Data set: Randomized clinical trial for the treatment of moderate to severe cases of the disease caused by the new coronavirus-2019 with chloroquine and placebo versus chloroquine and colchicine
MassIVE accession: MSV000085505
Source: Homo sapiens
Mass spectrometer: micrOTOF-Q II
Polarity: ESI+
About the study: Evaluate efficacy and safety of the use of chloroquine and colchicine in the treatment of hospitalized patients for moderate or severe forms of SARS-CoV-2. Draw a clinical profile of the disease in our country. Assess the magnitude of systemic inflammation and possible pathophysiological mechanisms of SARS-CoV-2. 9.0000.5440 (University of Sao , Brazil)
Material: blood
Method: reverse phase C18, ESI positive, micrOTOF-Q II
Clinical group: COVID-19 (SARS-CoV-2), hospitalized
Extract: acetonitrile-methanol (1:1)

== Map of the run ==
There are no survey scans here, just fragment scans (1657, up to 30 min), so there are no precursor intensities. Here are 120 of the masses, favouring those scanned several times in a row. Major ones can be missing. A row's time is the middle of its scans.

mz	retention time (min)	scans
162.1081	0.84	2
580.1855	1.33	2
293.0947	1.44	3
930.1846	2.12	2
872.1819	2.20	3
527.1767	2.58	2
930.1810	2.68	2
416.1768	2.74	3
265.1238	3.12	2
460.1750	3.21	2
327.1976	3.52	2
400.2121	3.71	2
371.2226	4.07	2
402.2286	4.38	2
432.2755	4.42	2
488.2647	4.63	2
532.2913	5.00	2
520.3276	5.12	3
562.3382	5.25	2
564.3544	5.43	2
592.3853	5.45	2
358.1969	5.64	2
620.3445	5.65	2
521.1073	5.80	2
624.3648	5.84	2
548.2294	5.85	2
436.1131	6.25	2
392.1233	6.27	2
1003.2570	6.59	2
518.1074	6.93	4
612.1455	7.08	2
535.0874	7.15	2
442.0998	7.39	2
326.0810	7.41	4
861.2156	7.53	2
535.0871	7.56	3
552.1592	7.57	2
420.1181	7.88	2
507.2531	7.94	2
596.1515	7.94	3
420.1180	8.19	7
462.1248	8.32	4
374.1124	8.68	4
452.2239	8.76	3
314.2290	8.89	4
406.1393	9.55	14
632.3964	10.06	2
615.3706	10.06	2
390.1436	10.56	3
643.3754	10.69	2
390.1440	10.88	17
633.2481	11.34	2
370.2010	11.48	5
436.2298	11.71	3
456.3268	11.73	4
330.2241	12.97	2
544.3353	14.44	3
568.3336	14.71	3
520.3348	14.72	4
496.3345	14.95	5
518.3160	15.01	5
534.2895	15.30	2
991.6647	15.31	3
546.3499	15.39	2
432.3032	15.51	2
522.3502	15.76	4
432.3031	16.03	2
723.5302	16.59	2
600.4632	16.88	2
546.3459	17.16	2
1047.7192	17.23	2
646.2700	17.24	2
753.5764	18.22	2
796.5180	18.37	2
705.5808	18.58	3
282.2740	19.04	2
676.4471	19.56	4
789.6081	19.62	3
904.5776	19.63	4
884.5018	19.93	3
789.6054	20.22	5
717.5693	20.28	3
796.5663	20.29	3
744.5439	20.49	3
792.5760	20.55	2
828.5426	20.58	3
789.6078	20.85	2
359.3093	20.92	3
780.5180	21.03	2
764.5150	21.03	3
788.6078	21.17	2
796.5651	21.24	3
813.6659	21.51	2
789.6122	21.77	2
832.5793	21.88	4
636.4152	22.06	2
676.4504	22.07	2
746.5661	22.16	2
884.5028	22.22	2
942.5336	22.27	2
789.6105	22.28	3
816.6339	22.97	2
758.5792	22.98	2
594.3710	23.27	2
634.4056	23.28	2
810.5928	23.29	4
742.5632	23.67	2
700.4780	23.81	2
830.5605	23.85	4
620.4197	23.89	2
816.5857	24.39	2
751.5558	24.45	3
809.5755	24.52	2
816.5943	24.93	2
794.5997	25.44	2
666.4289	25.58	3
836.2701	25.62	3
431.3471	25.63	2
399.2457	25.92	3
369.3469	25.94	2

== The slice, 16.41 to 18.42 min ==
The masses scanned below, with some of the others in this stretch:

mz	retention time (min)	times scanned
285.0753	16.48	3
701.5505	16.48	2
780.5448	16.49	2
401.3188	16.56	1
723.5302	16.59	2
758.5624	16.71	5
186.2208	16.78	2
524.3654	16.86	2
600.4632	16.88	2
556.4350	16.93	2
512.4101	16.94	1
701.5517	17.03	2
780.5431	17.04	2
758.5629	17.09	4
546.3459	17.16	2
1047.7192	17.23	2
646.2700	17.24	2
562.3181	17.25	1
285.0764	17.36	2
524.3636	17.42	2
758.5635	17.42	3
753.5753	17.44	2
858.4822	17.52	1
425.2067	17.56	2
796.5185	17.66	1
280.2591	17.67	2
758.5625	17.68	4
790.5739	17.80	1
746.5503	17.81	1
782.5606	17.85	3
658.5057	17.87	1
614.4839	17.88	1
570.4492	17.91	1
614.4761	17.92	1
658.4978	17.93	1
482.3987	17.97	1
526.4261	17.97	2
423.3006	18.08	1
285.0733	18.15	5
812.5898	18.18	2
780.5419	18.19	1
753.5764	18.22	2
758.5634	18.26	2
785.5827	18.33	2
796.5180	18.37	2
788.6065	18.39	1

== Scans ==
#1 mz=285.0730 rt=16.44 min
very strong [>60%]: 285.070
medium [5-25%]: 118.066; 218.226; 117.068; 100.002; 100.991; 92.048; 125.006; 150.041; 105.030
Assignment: Small ions: 100.002 C3H2NO3+.

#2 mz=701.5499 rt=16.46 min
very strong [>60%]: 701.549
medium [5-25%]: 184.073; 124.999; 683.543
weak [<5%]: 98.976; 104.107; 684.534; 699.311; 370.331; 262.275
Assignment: Best ion formula, uncertain: C39H78N2O6P+. Confidence 0.57.
Peak assignments:
104.107 C5H14NO+
184.073 C5H15NO4P+
370.331 C22H44NO3+
683.543 C39H76N2O5P+ (H2O lost)
684.534 C39H75NO6P+ (NH3 lost)
701.549 precursor

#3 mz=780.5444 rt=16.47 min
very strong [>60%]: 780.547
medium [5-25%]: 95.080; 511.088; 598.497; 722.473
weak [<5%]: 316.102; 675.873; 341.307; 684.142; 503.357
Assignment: Composition C42H80NNaO8P+; not identified further. Another ion of the same compound would help confirm this.

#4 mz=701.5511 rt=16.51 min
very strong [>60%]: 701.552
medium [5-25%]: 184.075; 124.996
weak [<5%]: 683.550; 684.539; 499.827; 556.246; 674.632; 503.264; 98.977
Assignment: Best ion formula, uncertain: C39H78N2O6P+. This scan alone may not settle the call.

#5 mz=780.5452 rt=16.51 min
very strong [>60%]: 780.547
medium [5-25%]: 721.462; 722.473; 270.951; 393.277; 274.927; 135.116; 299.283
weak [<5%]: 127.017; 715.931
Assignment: Best ion formula, uncertain: C42H80NNaO8P+. Another ion of the same compound would help confirm this.

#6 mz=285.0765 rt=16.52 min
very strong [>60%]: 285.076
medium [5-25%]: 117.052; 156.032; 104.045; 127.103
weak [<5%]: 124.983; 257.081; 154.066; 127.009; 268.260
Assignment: Precursor loses CO to 257.081, C5H7NO3 to 156.032.

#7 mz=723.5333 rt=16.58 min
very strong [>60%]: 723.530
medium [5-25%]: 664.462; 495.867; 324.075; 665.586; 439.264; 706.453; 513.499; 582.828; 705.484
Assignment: Precursor loses C3H9N to 664.462.

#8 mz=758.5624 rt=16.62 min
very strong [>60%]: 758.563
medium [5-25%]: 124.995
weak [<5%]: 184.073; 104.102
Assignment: Composition C42H81NO8P+; not identified further.

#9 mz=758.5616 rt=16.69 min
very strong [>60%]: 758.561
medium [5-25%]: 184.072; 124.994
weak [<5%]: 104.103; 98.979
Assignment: Probably PC 34:2, C42H80NO8P, as [M+H]+.

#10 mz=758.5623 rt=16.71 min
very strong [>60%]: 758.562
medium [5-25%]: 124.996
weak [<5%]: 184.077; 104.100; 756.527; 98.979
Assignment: Best ion formula, uncertain: C42H81NO8P+. This scan alone may not settle the call.

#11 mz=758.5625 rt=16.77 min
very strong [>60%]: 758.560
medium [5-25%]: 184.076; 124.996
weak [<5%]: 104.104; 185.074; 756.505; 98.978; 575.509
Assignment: Probably PC 34:2, C42H80NO8P, as [M+H]+.

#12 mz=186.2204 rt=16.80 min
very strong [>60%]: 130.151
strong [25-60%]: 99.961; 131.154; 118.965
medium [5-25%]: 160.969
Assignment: Best ion formula, uncertain: C12H28N+. Some main peaks are unassigned, so the spectrum may be mixed.

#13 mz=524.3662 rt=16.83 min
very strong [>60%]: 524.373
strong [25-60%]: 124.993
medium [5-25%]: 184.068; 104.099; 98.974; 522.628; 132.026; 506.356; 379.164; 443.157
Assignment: Composition C26H55NO7P+; not identified further. This scan alone may not settle the call.

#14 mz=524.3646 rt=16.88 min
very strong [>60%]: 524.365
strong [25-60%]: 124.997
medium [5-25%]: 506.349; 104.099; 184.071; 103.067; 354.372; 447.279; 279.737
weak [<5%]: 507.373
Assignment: Composition C26H55NO7P+; not identified further. This scan alone may not settle the call.

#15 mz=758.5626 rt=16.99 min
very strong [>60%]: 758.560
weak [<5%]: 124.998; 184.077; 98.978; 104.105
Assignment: Best ion formula, uncertain: C42H81NO8P+. This scan alone may not settle the call.

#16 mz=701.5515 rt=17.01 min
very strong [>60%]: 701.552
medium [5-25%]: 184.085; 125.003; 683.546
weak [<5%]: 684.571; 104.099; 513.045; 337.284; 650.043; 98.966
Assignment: Best ion formula, uncertain: C39H78N2O6P+. This scan alone may not settle the call.

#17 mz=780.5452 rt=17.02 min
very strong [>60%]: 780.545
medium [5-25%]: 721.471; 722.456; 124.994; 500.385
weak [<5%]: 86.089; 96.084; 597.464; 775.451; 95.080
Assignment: Composition C42H80NNaO8P+; not identified further. Another ion of the same compound would help confirm this.

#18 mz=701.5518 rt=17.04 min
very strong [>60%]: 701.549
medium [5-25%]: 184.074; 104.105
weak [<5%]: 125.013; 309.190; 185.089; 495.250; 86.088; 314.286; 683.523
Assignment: Best ion formula, uncertain: C39H78N2O6P+. This scan alone may not settle the call.

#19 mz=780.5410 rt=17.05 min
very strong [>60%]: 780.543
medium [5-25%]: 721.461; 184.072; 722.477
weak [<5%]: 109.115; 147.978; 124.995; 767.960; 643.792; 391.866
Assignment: Composition C42H80NNaO8P+; not identified further. Another ion of the same compound would help confirm this.

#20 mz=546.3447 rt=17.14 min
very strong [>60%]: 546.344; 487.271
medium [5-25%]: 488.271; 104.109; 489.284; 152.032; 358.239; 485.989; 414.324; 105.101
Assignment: Precursor loses C3H9N to 487.271. Small ions: 105.101 C4H13N2O+.

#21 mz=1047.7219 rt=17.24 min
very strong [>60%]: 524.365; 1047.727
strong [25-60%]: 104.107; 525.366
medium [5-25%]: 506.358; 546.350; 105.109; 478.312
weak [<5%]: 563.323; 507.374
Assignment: Composition C52H109N2O14P2+; not identified further. This scan alone may not settle the call.

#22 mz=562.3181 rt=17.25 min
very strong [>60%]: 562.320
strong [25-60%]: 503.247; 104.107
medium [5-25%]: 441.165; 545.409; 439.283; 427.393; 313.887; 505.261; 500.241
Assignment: Precursor loses C3H9N to 503.247. Small ions: 104.107 C5H14NO+. Commonly read as 104.107 (choline), though other structures fit.

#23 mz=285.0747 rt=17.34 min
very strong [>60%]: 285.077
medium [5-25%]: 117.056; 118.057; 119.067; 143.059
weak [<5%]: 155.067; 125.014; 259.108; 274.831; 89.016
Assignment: No confident match or formula.

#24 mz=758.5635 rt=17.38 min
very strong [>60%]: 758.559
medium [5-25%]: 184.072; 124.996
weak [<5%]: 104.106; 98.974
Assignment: Probably PC 34:2, C42H80NO8P, as [M+H]+. Confidence 0.83.
Peak assignments:
104.106 C5H14NO+
184.072 C5H15NO4P+
758.559 precursor

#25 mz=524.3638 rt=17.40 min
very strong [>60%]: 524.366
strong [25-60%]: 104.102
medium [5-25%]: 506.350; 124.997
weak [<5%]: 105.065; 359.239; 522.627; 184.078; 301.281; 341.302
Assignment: Composition C26H55NO7P+; not identified further.

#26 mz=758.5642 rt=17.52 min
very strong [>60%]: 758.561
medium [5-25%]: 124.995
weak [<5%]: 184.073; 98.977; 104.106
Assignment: Composition C42H81NO8P+; not identified further.

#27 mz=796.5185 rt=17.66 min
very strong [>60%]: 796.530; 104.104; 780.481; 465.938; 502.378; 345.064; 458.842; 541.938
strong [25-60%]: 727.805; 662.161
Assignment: Best ion formula, uncertain: C42H80KNO8P+. Another ion of the same compound would help confirm this. Some main peaks are unassigned, so the spectrum may be mixed.

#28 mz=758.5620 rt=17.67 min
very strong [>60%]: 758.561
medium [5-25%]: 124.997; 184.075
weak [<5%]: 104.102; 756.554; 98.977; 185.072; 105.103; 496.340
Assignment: Composition C42H81NO8P+; not identified further.

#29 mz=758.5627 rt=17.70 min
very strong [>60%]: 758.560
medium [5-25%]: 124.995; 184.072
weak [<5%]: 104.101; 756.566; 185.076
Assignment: [M+H]+ of PC 34:2, C42H80NO8P (rule-based lipid annotation). Only the total of carbons and double bonds is known.
Peak assignments:
184.072 C5H15NO4P+
758.560 precursor

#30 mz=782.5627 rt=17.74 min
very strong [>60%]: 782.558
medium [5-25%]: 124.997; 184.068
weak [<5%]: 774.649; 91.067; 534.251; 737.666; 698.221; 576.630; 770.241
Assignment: Best ion formula, uncertain: C44H81NO8P+.

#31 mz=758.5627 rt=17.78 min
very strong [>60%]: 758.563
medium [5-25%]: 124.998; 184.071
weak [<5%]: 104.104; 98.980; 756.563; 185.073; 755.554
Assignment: PC 34:2, C42H80NO8P, [M+H]+; phosphatidylcholine by its class-specific fragments.
Peak assignments:
124.998 C2H6O4P+
184.071 C5H15NO4P+
758.563 precursor

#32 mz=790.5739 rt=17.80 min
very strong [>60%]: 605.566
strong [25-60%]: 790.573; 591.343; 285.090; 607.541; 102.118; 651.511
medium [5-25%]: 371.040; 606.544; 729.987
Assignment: Best ion formula, uncertain: C46H81NO7P+. Another ion of the same compound would help confirm this.

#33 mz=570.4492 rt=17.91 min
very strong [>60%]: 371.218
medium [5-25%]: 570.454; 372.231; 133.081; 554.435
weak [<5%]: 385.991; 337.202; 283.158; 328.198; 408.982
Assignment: Ranked ion formulas (unconfirmed): C36H60NO4+, score 0.29.

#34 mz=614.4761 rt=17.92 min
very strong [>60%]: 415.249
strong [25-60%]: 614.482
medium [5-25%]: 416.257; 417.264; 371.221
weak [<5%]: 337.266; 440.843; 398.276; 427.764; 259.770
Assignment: Best ion formula, uncertain: C38H64NO5+. Confidence 0.54.
Peak assignments:
371.221 C23H31O4+
415.249 C25H35O5+
417.264 C25H37O5+
614.482 precursor

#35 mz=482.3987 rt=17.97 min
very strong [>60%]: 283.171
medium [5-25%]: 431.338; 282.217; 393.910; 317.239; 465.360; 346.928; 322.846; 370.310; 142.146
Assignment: Ranked ion formulas (unconfirmed): C32H52NO2+, score 0.16.

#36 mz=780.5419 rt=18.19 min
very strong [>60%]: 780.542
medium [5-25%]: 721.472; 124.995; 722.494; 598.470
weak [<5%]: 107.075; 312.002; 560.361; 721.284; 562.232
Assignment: Composition C42H80NNaO8P+; not identified further. Another ion of the same compound would help confirm this.

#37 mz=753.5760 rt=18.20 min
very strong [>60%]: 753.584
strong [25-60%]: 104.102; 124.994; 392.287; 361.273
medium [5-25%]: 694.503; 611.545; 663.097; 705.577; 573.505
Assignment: Precursor loses CH4S to 705.577, C3H9N to 694.503.

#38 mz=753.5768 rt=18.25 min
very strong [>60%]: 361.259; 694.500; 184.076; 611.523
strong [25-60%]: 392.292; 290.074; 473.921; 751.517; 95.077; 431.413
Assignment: Best ion formula, uncertain: C41H83N2NaO6P+. Another ion of the same compound would help confirm this.

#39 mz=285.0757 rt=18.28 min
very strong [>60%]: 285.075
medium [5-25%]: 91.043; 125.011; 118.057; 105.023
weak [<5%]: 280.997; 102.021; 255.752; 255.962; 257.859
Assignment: No confident match or formula.

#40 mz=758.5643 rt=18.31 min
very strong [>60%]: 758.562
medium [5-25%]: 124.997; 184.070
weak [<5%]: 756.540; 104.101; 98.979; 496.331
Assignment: Best ion formula, uncertain: C42H81NO8P+. This scan alone may not settle the call.

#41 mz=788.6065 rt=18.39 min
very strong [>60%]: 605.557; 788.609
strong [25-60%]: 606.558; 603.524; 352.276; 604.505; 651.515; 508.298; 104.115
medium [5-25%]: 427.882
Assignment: Best ion formula, uncertain: C44H85NO8P+. What was isolated is the M+2 isotope of that ion.

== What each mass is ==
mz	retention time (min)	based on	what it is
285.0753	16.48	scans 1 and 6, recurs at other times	not assigned (perhaps background, or a peak's tail)
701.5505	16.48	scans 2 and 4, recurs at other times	tentatively C39H78N2O6P+ (perhaps background, or a peak's tail)
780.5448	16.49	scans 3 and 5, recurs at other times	probably C42H80NNaO8P+ (perhaps background, or a peak's tail)
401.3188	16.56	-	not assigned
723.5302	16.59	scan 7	not assigned
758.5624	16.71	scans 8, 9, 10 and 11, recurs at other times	likely PC 34:2, C42H80NO8P [M+H]+ (perhaps background, or a peak's tail)
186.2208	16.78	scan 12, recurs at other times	tentatively C12H28N+ (the spectrum may be mixed) (perhaps background, or a peak's tail)
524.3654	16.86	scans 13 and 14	probably C26H55NO7P+
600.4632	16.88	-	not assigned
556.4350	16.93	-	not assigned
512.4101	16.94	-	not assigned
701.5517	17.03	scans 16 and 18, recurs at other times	tentatively C39H78N2O6P+ (perhaps background, or a peak's tail)
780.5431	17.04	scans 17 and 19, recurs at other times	probably C42H80NNaO8P+ (perhaps background, or a peak's tail)
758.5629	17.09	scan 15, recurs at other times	tentatively C42H81NO8P+ (perhaps background, or a peak's tail)
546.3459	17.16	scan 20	not assigned
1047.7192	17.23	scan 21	probably C52H109N2O14P2+
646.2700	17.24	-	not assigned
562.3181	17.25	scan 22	not assigned
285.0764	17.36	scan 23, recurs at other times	not assigned (perhaps background, or a peak's tail)
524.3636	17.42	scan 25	probably C26H55NO7P+
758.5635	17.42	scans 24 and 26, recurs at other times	likely PC 34:2, C42H80NO8P [M+H]+ (perhaps background, or a peak's tail)
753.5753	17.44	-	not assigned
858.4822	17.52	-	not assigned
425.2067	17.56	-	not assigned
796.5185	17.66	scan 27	tentatively C42H80KNO8P+ (the spectrum may be mixed)
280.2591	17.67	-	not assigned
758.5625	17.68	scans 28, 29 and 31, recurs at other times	PC 34:2, C42H80NO8P [M+H]+ (perhaps background, or a peak's tail)
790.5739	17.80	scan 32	tentatively C46H81NO7P+
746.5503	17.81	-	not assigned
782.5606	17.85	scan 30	tentatively C44H81NO8P+
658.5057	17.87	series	likely an ethoxylated polymer, in a series with steps of C2H4O
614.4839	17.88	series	likely an ethoxylated polymer, in a series with steps of C2H4O
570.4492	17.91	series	likely an ethoxylated polymer, in a series with steps of C2H4O
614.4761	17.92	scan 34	tentatively C38H64NO5+, in a PEG-type series, so probably a contaminant
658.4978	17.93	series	likely an ethoxylated polymer, in a series with steps of C2H4O
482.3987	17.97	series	likely an ethoxylated polymer, in a series with steps of C2H4O
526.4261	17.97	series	likely an ethoxylated polymer, in a series with steps of C2H4O
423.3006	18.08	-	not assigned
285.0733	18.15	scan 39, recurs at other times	not assigned (perhaps background, or a peak's tail)
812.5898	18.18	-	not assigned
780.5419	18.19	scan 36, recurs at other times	probably C42H80NNaO8P+ (perhaps background, or a peak's tail)
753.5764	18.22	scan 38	tentatively C41H83N2NaO6P+
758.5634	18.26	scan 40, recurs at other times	tentatively C42H81NO8P+ (perhaps background, or a peak's tail)
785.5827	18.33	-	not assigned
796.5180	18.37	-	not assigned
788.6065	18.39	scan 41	perhaps an isotope peak of C44H85NO8P+